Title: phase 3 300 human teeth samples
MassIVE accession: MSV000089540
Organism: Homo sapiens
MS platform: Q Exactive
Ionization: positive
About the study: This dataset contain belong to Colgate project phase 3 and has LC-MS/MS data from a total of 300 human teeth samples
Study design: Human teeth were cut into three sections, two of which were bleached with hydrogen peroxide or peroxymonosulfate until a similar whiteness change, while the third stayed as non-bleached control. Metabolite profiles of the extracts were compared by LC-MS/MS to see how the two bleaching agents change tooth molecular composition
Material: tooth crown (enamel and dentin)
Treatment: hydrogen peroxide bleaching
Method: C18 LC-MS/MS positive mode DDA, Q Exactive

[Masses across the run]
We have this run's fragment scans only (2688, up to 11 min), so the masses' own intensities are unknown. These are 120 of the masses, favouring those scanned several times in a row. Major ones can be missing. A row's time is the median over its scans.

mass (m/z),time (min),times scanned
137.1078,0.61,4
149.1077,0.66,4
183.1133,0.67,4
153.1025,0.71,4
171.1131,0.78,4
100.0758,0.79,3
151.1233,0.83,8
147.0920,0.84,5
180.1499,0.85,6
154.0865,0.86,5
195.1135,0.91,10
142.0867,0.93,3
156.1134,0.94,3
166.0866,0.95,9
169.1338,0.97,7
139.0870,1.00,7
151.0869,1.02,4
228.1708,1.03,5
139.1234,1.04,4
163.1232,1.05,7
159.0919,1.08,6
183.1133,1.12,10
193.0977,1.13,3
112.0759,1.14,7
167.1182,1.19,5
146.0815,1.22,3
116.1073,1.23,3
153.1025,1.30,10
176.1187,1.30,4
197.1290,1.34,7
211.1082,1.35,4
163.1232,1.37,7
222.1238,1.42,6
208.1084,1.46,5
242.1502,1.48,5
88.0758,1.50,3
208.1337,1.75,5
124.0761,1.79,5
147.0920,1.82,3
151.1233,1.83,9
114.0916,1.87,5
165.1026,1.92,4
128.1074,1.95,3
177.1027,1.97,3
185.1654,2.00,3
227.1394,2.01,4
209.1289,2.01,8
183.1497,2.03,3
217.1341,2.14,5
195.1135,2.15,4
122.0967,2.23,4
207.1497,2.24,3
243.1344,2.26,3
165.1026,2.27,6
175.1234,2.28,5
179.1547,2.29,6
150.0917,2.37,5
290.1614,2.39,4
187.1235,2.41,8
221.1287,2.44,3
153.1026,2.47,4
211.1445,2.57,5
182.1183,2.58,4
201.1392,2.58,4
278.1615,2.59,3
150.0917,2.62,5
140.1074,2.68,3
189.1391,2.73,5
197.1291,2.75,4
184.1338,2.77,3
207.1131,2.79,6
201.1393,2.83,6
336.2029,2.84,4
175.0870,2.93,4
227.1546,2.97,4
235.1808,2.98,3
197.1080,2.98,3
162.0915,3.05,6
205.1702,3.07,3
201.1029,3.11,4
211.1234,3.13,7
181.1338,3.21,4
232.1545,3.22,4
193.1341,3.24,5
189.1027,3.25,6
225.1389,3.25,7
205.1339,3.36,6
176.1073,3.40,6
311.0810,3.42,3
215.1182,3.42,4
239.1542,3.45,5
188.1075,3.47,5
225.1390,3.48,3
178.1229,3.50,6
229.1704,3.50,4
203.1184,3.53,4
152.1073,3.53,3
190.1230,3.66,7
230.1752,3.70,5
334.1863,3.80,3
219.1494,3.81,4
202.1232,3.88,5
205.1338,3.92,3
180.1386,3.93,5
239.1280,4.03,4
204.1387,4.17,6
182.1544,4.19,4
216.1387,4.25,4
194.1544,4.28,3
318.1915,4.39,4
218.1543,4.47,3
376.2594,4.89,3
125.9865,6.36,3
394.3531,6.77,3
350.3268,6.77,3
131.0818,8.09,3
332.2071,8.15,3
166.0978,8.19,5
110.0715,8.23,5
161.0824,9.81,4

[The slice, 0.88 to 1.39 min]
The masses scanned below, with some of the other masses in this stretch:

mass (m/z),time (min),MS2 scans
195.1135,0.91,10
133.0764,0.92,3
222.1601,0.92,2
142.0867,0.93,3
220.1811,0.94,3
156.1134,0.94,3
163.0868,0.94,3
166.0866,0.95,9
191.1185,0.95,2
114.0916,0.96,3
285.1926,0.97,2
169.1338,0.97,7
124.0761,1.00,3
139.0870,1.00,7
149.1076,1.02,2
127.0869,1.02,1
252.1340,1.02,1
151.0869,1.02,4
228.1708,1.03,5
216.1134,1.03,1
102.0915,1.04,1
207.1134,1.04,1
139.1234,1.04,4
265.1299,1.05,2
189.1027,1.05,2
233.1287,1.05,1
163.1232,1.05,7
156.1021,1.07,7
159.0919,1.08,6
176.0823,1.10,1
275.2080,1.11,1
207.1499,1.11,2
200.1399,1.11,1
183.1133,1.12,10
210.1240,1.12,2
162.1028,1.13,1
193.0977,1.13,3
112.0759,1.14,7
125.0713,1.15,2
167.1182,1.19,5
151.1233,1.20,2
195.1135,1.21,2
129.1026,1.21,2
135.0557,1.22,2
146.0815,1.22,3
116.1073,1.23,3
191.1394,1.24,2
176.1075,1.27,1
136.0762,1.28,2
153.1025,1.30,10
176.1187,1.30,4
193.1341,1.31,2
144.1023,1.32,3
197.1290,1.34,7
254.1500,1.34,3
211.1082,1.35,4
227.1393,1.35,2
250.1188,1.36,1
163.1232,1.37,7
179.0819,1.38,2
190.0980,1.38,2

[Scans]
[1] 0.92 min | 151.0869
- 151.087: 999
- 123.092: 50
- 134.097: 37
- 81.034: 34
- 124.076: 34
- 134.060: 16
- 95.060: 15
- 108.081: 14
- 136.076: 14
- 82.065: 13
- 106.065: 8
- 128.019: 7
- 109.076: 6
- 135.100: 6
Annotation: C8H11N2O+; most likely C8H10N2O as [M+H]+. No structure assigned. (p = 0.85).
Annotated peaks:
  81.034 C5H5O+ (C3H6N2 lost)
  82.065 C5H8N+ (C3H3NO lost)
  95.060 C5H7N2+ (C3H4O lost)
  106.065 C7H8N+ (CH3NO lost)
  108.081 C7H10N+ (HNCO lost)
  109.076 C6H9N2+ (C2H2O lost)
  123.092 C7H11N2+ (CO lost)
  124.076 C7H10NO+ (HCN lost)
  134.060 C8H8NO+ (NH3 lost)
  151.087 C8H11N2O+ precursor

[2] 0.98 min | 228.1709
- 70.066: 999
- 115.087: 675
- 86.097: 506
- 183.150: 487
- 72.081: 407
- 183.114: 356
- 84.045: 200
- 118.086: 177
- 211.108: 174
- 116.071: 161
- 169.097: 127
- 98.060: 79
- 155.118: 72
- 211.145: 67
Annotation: Composition C11H22N3O2+; not identified further. (p = 0.97).
Annotated peaks:
  70.066 C4H8N+ (C7H14N2O2 lost)
  72.081 C4H10N+ (C7H12N2O2 lost)
  84.045 C4H6NO+ (C7H16N2O lost)
  86.097 C5H12N+ (C6H10N2O2 lost)
  98.060 C5H8NO+ (C6H14N2O lost)
  115.087 C5H11N2O+ (C6H11NO lost)
  116.071 C5H10NO2+ (C6H12N2 lost)
  118.086 C5H12NO2+ (C6H10N2 lost)
  155.118 C8H15N2O+ (C3H7NO lost)
  169.097 C8H13N2O2+ (C3H9N lost)
  183.114 C9H15N2O2+ (C2H7N lost)
  183.150 C10H19N2O+ (CH3NO lost)
  211.145 C11H19N2O2+ (NH3 lost)

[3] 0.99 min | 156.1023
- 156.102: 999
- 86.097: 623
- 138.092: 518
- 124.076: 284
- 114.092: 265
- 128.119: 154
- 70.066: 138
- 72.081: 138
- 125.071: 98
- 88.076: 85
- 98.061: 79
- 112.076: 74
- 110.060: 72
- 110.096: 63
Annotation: Composition C8H14NO2+; not identified further. (p = 1.00).
Annotated peaks:
  70.066 C4H8N+ (C4H6O2 lost)
  72.081 C4H10N+ (C4H4O2 lost)
  86.097 C5H12N+ (C3H2O2 lost)
  88.076 C4H10NO+ (C4H4O lost)
  98.061 C5H8NO+ (C3H6O lost)
  110.060 C6H8NO+ (C2H6O lost)
  110.096 C7H12N+ (CH2O2 lost)
  112.076 C6H10NO+ (C2H4O lost)
  114.092 C6H12NO+ (C2H2O lost)
  124.076 C7H10NO+ (CH4O lost)
  138.092 C8H12NO+ (H2O lost)
  156.102 C8H14NO2+ precursor

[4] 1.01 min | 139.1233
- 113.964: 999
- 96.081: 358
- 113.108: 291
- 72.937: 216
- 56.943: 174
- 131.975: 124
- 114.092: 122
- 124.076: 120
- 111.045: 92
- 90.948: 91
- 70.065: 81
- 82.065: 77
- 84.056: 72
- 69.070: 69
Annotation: Tentative composition C8H15N2+. A better scan would help confirm this. Some main peaks are unassigned, so the spectrum may be mixed.

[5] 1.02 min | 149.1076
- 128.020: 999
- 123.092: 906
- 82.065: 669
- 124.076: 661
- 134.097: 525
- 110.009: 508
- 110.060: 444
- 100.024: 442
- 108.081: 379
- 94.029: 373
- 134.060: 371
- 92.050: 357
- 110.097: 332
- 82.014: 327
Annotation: Composition C9H13N2+; not identified further. A better scan would help confirm this. Some main peaks are unassigned, so the spectrum may be mixed.

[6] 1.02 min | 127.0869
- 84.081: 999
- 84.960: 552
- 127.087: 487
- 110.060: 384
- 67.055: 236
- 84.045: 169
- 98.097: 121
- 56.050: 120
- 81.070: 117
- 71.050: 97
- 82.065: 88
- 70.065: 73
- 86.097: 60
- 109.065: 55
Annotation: C6H11N2O+; most likely C6H10N2O as [M+H]+. No structure assigned. (p = 0.78).
Annotated peaks:
  56.050 C3H6N+ (C3H5NO lost)
  67.055 C5H7+ (CH4N2O lost)
  70.065 C4H8N+ (C2H3NO lost)
  71.050 C4H7O+ (C2H4N2 lost)
  82.065 C5H8N+ (CH3NO lost)
  84.045 C4H6NO+ (C2H5N lost)
  84.081 C5H10N+ (HNCO lost)
  110.060 C6H8NO+ (NH3 lost)
  127.087 C6H11N2O+ precursor

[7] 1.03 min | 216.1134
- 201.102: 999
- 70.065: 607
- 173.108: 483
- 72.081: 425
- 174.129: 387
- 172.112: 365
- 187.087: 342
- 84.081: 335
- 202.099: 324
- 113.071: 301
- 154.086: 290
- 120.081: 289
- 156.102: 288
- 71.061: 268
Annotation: Tentative composition C12H14N3O+. (p = 0.66).
Annotated peaks:
  70.065 C4H8N+ (C8H6N2O lost)
  71.061 C3H7N2+ (C9H7NO lost)
  72.081 C4H10N+ (C8H4N2O lost)
  84.081 C5H10N+ (C7H4N2O lost)
  113.071 C5H9N2O+ (C7H5N lost)
  120.081 C8H10N+ (C4H4N2O lost)
  173.108 C11H13N2+ (HNCO lost)
  187.087 C11H11N2O+ (CH3N lost)
  202.099 C11H12N3O+ (CH2 lost)

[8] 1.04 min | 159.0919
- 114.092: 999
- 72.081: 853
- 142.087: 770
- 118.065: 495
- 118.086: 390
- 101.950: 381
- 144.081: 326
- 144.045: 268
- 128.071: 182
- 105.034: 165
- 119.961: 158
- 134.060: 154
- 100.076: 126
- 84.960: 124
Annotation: Tentative composition C10H11N2+. Some main peaks are unassigned, so the spectrum may be mixed.

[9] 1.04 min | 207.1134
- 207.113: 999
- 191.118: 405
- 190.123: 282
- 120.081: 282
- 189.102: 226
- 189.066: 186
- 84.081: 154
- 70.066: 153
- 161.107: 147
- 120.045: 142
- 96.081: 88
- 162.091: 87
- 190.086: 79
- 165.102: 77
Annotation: Composition C11H15N2O2+; not identified further. (p = 1.00).
Annotated peaks:
  70.066 C4H8N+ (C7H7NO2 lost)
  84.081 C5H10N+ (C6H5NO2 lost)
  96.081 C6H10N+ (C5H5NO2 lost)
  120.045 C7H6NO+ (C4H9NO lost)
  120.081 C8H10N+ (C3H5NO2 lost)
  161.107 C10H13N2+ (CH2O2 lost)
  162.091 C10H12NO+ (CH3NO lost)
  165.102 C9H13N2O+ (C2H2O lost)
  189.102 C11H13N2O+ (H2O lost)
  190.086 C11H12NO2+ (NH3 lost)
  207.113 C11H15N2O2+ precursor

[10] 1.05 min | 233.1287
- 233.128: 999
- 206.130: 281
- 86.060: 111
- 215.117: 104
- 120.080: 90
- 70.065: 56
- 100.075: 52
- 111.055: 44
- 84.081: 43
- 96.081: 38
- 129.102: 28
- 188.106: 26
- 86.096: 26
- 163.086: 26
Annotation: Tentative composition C13H17N2O2+. (p = 0.69).
Annotated peaks:
  70.065 C4H8N+ (C9H9NO2 lost)
  84.081 C5H10N+ (C8H7NO2 lost)
  86.060 C4H8NO+ (C9H9NO lost)
  86.096 C5H12N+ (C8H5NO2 lost)
  96.081 C6H10N+ (C7H7NO2 lost)
  100.075 C5H10NO+ (C8H7NO lost)
  111.055 C5H7N2O+ (C8H10O lost)
  120.080 C8H10N+ (C5H7NO2 lost)
  129.102 C6H13N2O+ (C7H4O lost)
  233.128 C13H17N2O2+ precursor

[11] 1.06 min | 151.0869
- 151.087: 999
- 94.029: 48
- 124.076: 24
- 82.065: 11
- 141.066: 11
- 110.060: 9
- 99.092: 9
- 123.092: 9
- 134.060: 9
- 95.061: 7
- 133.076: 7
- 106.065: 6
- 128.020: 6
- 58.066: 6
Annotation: Composition C8H11N2O+; not identified further. (p = 1.00).
Annotated peaks:
  58.066 C3H8N+ (C5H3NO lost)
  82.065 C5H8N+ (C3H3NO lost)
  94.029 C5H4NO+ (C3H7N lost)
  95.061 C5H7N2+ (C3H4O lost)
  106.065 C7H8N+ (CH3NO lost)
  110.060 C6H8NO+ (C2H3N lost)
  123.092 C7H11N2+ (CO lost)
  124.076 C7H10NO+ (HCN lost)
  133.076 C8H9N2+ (H2O lost)
  134.060 C8H8NO+ (NH3 lost)
  151.087 C8H11N2O+ precursor

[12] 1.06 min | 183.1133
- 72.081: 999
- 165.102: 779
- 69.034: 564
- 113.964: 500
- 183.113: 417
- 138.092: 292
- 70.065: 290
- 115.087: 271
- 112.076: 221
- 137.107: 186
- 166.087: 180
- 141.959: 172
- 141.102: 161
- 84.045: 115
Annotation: Composition C9H15N2O2+; not identified further. (p = 0.99).
Annotated peaks:
  69.034 C4H5O+ (C5H10N2O lost)
  70.065 C4H8N+ (C5H7NO2 lost)
  72.081 C4H10N+ (C5H5NO2 lost)
  84.045 C4H6NO+ (C5H9NO lost)
  112.076 C6H10NO+ (C3H5NO lost)
  115.087 C5H11N2O+ (C4H4O lost)
  137.107 C8H13N2+ (CH2O2 lost)
  138.092 C8H12NO+ (CH3NO lost)
  141.102 C7H13N2O+ (C2H2O lost)
  165.102 C9H13N2O+ (H2O lost)
  166.087 C9H12NO2+ (NH3 lost)
  183.113 C9H15N2O2+ precursor

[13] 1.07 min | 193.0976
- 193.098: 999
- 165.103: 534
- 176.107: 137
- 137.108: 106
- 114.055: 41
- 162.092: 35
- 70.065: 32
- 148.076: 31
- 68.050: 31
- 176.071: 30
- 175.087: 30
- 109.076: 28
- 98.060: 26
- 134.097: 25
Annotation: Composition C10H13N2O2+; not identified further. (p = 0.98).
Annotated peaks:
  68.050 C4H6N+ (C6H7NO2 lost)
  70.065 C4H8N+ (C6H5NO2 lost)
  98.060 C5H8NO+ (C5H5NO lost)
  109.076 C6H9N2+ (C4H4O2 lost)
  114.055 C5H8NO2+ (C5H5N lost)
  134.097 C9H12N+ (CHNO2 lost)
  137.108 C8H13N2+ (C2O2 lost)
  148.076 C9H10NO+ (CH3NO lost)
  165.103 C9H13N2O+ (CO lost)
  175.087 C10H11N2O+ (H2O lost)
  176.071 C10H10NO2+ (NH3 lost)
  193.098 C10H13N2O2+ precursor

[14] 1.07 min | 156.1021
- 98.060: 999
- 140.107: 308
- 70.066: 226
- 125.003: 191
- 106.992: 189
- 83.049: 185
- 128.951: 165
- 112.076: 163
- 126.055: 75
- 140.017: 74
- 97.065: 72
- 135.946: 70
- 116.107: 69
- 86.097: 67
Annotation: C8H14NO2+; most likely C8H13NO2 as [M+H]+. No structure assigned. (p = 0.85).
Annotated peaks:
  70.066 C4H8N+ (C4H6O2 lost)
  83.049 C5H7O+ (C3H7NO lost)
  86.097 C5H12N+ (C3H2O2 lost)
  97.065 C6H9O+ (C2H5NO lost)
  98.060 C5H8NO+ (C3H6O lost)
  112.076 C6H10NO+ (C2H4O lost)
  126.055 C6H8NO2+ (C2H6 lost)

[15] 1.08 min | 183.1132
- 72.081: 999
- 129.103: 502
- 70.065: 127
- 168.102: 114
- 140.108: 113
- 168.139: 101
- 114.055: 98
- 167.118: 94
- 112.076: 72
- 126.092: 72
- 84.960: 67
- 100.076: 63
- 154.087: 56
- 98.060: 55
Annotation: Tentative composition C9H15N2O2+. (p = 0.74).
Annotated peaks:
  70.065 C4H8N+ (C5H7NO2 lost)
  72.081 C4H10N+ (C5H5NO2 lost)
  98.060 C5H8NO+ (C4H7NO lost)
  100.076 C5H10NO+ (C4H5NO lost)
  112.076 C6H10NO+ (C3H5NO lost)
  114.055 C5H8NO2+ (C4H7N lost)
  126.092 C7H12NO+ (C2H3NO lost)
  129.103 C6H13N2O+ (C3H2O lost)
  140.108 C8H14NO+ (HNCO lost)
  154.087 C8H12NO2+ (CH3N lost)

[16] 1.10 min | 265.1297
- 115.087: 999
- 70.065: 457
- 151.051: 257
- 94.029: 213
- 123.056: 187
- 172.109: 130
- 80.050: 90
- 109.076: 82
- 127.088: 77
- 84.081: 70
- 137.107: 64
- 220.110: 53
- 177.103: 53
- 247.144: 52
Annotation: C12H17N4O3+; most likely C12H16N4O3 as [M+H]+. No structure assigned. (p = 0.94). Likely class: Carboxylic acids and derivatives.
Annotated peaks:
  70.065 C4H8N+ (C8H9N3O3 lost)
  80.050 C5H6N+ (C7H11N3O3 lost)
  84.081 C5H10N+ (C7H7N3O3 lost)
  94.029 C5H4NO+ (C7H13N3O2 lost)
  109.076 C6H9N2+ (C6H8N2O3 lost)
  115.087 C5H11N2O+ (C7H6N2O2 lost)
  123.056 C6H7N2O+ (C6H10N2O2 lost)
  127.088 C6H11N2O+ (C6H6N2O2 lost)
  137.107 C8H13N2+ (C4H4N2O3 lost)
  151.051 C7H7N2O2+ (C5H10N2O lost)
  172.109 C7H14N3O2+ (C5H3NO lost)
  177.103 C10H13N2O+ (C2H4N2O2 lost)

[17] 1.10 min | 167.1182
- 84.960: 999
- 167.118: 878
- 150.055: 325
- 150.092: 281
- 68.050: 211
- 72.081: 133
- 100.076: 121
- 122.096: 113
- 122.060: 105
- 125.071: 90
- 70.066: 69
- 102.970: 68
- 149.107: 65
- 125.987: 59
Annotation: Composition C9H15N2O+; not identified further.

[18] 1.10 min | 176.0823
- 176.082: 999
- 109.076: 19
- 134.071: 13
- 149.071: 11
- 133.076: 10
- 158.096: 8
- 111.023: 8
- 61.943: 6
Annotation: C9H10N3O+; most likely C9H9N3O as [M+H]+. No structure assigned. (p = 0.82).
Annotated peaks:
  109.076 C6H9N2+ (C3HNO lost)
  133.076 C8H9N2+ (HNCO lost)
  134.071 C7H8N3+ (C2H2O lost)
  149.071 C8H9N2O+ (HCN lost)
  176.082 C9H10N3O+ precursor
Chance of each structure for C9H9N3O [M+H]+:
  4-methyl-1,3-dihydropyrido[3,4-b][1,4]diazepin-2-one, CC1=Nc2cnccc2NC(=O)C1, p=12%
  2-imino-8-methylpyrido[1,2-a]pyrimidin-4-one, CC1=CC2=NC(=N)CC(=O)N2C=C1, p=9%
  2-imino-7-methylpyrido[1,2-a]pyrimidin-4-one, CC1=CN2C(=O)CC(=N)N=C2C=C1, p=7%
  something else, p=72%

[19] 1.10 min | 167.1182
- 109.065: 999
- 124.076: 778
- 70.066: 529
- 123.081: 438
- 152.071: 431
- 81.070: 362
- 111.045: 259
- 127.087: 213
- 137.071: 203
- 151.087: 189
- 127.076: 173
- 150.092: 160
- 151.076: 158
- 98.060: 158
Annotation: Composition C9H15N2O+; not identified further. (p = 0.98).
Annotated peaks:
  70.066 C4H8N+ (C5H7NO lost)
  81.070 C6H9+ (C3H6N2O lost)
  98.060 C5H8NO+ (C4H7N lost)
  109.065 C7H9O+ (C2H6N2 lost)
  123.081 C8H11O+ (CH4N2 lost)
  124.076 C7H10NO+ (C2H5N lost)
  127.087 C6H11N2O+ (C3H4 lost)
  137.071 C7H9N2O+ (C2H6 lost)
  150.092 C9H12NO+ (NH3 lost)
  151.087 C8H11N2O+ (CH4 lost)

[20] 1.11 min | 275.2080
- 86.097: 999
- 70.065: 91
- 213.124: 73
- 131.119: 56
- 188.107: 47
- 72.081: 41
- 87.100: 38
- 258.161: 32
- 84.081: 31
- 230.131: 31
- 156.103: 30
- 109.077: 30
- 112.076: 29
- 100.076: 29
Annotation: Tentative composition C12H27N4O3+. (p = 0.69). Likely class: Carboxylic acids and derivatives.
Annotated peaks:
  70.065 C4H8N+
  72.081 C4H10N+
  86.097 C5H12N+ (C7H15N3O3 lost)
  131.119 C6H15N2O+ (C6H12N2O2 lost)

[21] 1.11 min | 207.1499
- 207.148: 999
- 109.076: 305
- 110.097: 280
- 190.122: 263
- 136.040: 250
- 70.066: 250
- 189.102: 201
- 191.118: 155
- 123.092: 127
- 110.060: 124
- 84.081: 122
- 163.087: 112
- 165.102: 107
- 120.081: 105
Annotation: C12H19N2O+; most likely C12H18N2O as [M+H]+. No structure assigned. (p = 0.82).
Annotated peaks:
  70.066 C4H8N+ (C8H11NO lost)
  84.081 C5H10N+ (C7H9NO lost)
  109.076 C6H9N2+ (C6H10O lost)
  110.060 C6H8NO+ (C6H11N lost)
  110.097 C7H12N+ (C5H7NO lost)
  120.081 C8H10N+ (C4H9NO lost)
  123.092 C7H11N2+ (C5H8O lost)
  163.087 C9H11N2O+ (C3H8 lost)
  165.102 C9H13N2O+ (C3H6 lost)
  191.118 C11H15N2O+ (CH4 lost)
  207.148 C12H19N2O+ precursor

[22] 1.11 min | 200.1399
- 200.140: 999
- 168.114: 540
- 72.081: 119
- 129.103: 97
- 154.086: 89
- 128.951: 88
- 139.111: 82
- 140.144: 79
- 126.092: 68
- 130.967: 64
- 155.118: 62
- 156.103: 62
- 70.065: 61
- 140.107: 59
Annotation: Tentative composition C9H18N3O2+. Another ion of the same compound would help confirm this. (p = 0.67).
Annotated peaks:
  70.065 C4H8N+ (C5H10N2O2 lost)
  72.081 C4H10N+ (C5H8N2O2 lost)
  126.092 C7H12NO+ (C2H6N2O lost)
  129.103 C6H13N2O+ (C3H5NO lost)
  140.107 C8H14NO+ (CH4N2O lost)
  154.086 C8H12NO2+ (CH6N2 lost)
  155.118 C8H15N2O+ (CH3NO lost)
  156.103 C8H14NO2+ (CH4N2 lost)
  168.114 C8H14N3O+ (CH4O lost)
  200.140 C9H18N3O2+ precursor

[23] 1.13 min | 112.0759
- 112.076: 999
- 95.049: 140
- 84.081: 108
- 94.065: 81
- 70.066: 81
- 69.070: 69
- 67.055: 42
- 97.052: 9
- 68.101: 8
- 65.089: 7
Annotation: Composition C6H10NO+; not identified further. (p = 1.00).
Annotated peaks:
  67.055 C5H7+ (CH3NO lost)
  69.070 C5H9+ (HNCO lost)
  70.066 C4H8N+ (C2H2O lost)
  84.081 C5H10N+ (CO lost)
  94.065 C6H8N+ (H2O lost)
  95.049 C6H7O+ (NH3 lost)
  112.076 C6H10NO+ precursor

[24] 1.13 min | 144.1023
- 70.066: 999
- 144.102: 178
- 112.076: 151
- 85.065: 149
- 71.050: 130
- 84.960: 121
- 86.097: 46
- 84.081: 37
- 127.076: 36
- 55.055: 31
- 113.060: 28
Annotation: Composition C7H14NO2+; not identified further. (p = 0.95).
Annotated peaks:
  70.066 C4H8N+ (C3H6O2 lost)
  71.050 C4H7O+ (C3H7NO lost)
  85.065 C5H9O+ (C2H5NO lost)
  86.097 C5H12N+ (C2H2O2 lost)
  112.076 C6H10NO+ (CH4O lost)
  144.102 C7H14NO2+ precursor

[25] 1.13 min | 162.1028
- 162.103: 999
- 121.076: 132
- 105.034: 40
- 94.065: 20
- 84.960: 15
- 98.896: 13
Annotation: Composition C9H12N3+; not identified further. (p = 0.99).
Annotated peaks:
  94.065 C6H8N+ (C3H4N2 lost)
  121.076 C7H9N2+ (C2H3N lost)
  162.103 C9H12N3+ precursor

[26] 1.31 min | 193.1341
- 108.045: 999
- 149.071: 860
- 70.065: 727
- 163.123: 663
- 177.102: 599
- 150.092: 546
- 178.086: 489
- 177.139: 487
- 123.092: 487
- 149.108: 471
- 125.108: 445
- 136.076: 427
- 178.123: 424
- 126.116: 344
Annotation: Tentative composition C11H17N2O+. A better scan would help confirm this. (p = 0.83).
Annotated peaks:
  70.065 C4H8N+ (C7H9NO lost)
  108.045 C6H6NO+ (C5H11N lost)
  123.092 C7H11N2+ (C4H6O lost)
  125.108 C7H13N2+ (C4H4O lost)
  136.076 C8H10NO+ (C3H7N lost)
  149.071 C8H9N2O+ (C3H8 lost)
  149.108 C9H13N2+ (C2H4O lost)
  150.092 C9H12NO+ (C2H5N lost)
  163.123 C10H15N2+ (CH2O lost)
  177.102 C10H13N2O+ (CH4 lost)

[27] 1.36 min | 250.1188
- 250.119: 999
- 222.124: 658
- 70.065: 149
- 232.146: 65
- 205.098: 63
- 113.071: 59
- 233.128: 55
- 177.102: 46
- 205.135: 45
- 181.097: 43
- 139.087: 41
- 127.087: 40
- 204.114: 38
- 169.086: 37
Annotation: Composition C12H16N3O3+; not identified further. (p = 0.99).
Annotated peaks:
  70.065 C4H8N+ (C8H8N2O3 lost)
  113.071 C5H9N2O+ (C7H7NO2 lost)
  127.087 C6H11N2O+ (C6H5NO2 lost)
  139.087 C7H11N2O+ (C5H5NO2 lost)
  169.086 C9H13O3+ (C3H3N3 lost)
  177.102 C10H13N2O+ (C2H3NO2 lost)
  181.097 C9H13N2O2+ (C3H3NO lost)
  204.114 C11H14N3O+ (CH2O2 lost)
  205.098 C11H13N2O2+ (CH3NO lost)
  222.124 C11H16N3O2+ (CO lost)
  250.119 C12H16N3O3+ precursor

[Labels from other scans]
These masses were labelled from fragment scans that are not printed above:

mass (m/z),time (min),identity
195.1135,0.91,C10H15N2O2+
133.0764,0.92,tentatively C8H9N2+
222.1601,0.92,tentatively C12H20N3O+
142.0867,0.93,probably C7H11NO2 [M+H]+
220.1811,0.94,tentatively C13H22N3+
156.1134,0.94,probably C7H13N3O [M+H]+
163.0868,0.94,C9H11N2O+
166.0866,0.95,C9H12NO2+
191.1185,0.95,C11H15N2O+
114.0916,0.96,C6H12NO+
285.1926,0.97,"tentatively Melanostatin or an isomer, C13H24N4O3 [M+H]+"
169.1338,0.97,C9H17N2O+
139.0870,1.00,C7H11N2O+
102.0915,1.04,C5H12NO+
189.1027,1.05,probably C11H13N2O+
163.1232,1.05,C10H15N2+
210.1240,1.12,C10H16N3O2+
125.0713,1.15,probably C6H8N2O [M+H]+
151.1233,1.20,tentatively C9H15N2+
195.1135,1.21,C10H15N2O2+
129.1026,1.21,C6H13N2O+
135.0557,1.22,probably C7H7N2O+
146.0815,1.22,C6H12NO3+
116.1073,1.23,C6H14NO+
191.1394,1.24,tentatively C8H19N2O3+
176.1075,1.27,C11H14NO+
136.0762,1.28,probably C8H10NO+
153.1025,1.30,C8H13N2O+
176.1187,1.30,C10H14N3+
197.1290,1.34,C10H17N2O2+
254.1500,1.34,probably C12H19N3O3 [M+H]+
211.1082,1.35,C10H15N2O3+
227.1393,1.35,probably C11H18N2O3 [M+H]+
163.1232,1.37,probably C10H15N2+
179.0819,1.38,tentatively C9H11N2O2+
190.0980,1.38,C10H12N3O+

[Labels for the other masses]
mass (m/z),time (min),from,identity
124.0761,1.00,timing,probably [M+H-H2O]+ of the molecule that gives 142.0867 (C7H11NO2)
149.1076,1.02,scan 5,probably C9H13N2+ (the spectrum may be mixed)
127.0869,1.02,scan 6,probably C6H10N2O [M+H]+
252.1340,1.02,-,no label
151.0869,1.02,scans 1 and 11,probably C8H10N2O [M+H]+
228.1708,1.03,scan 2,C11H22N3O2+
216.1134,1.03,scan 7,tentatively C12H14N3O+
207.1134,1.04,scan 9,C11H15N2O2+
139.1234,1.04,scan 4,tentatively C8H15N2+ (the spectrum may be mixed)
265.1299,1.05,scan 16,probably C12H16N4O3 [M+H]+
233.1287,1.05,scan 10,tentatively C13H17N2O2+
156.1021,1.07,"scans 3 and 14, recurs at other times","probably C8H13NO2 [M+H]+ (perhaps background, or a peak's tail)"
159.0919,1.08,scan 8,tentatively C10H11N2+ (the spectrum may be mixed)
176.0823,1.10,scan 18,probably C9H9N3O [M+H]+
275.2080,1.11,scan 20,tentatively C12H27N4O3+
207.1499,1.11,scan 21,probably C12H18N2O [M+H]+
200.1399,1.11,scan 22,tentatively C9H18N3O2+
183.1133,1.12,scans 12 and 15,C9H15N2O2+
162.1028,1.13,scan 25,C9H12N3+
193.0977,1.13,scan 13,C10H13N2O2+
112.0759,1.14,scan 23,C6H10NO+
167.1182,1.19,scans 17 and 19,probably C9H15N2O+
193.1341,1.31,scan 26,tentatively C11H17N2O+
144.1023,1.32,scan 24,C7H14NO2+
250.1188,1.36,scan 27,C12H16N3O3+

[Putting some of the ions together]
- At 0.93 min, 2 masses probably come from one molecule, C7H11NO2: 142.0867 [M+H]+ and 124.0761 [M+H-H2O]+.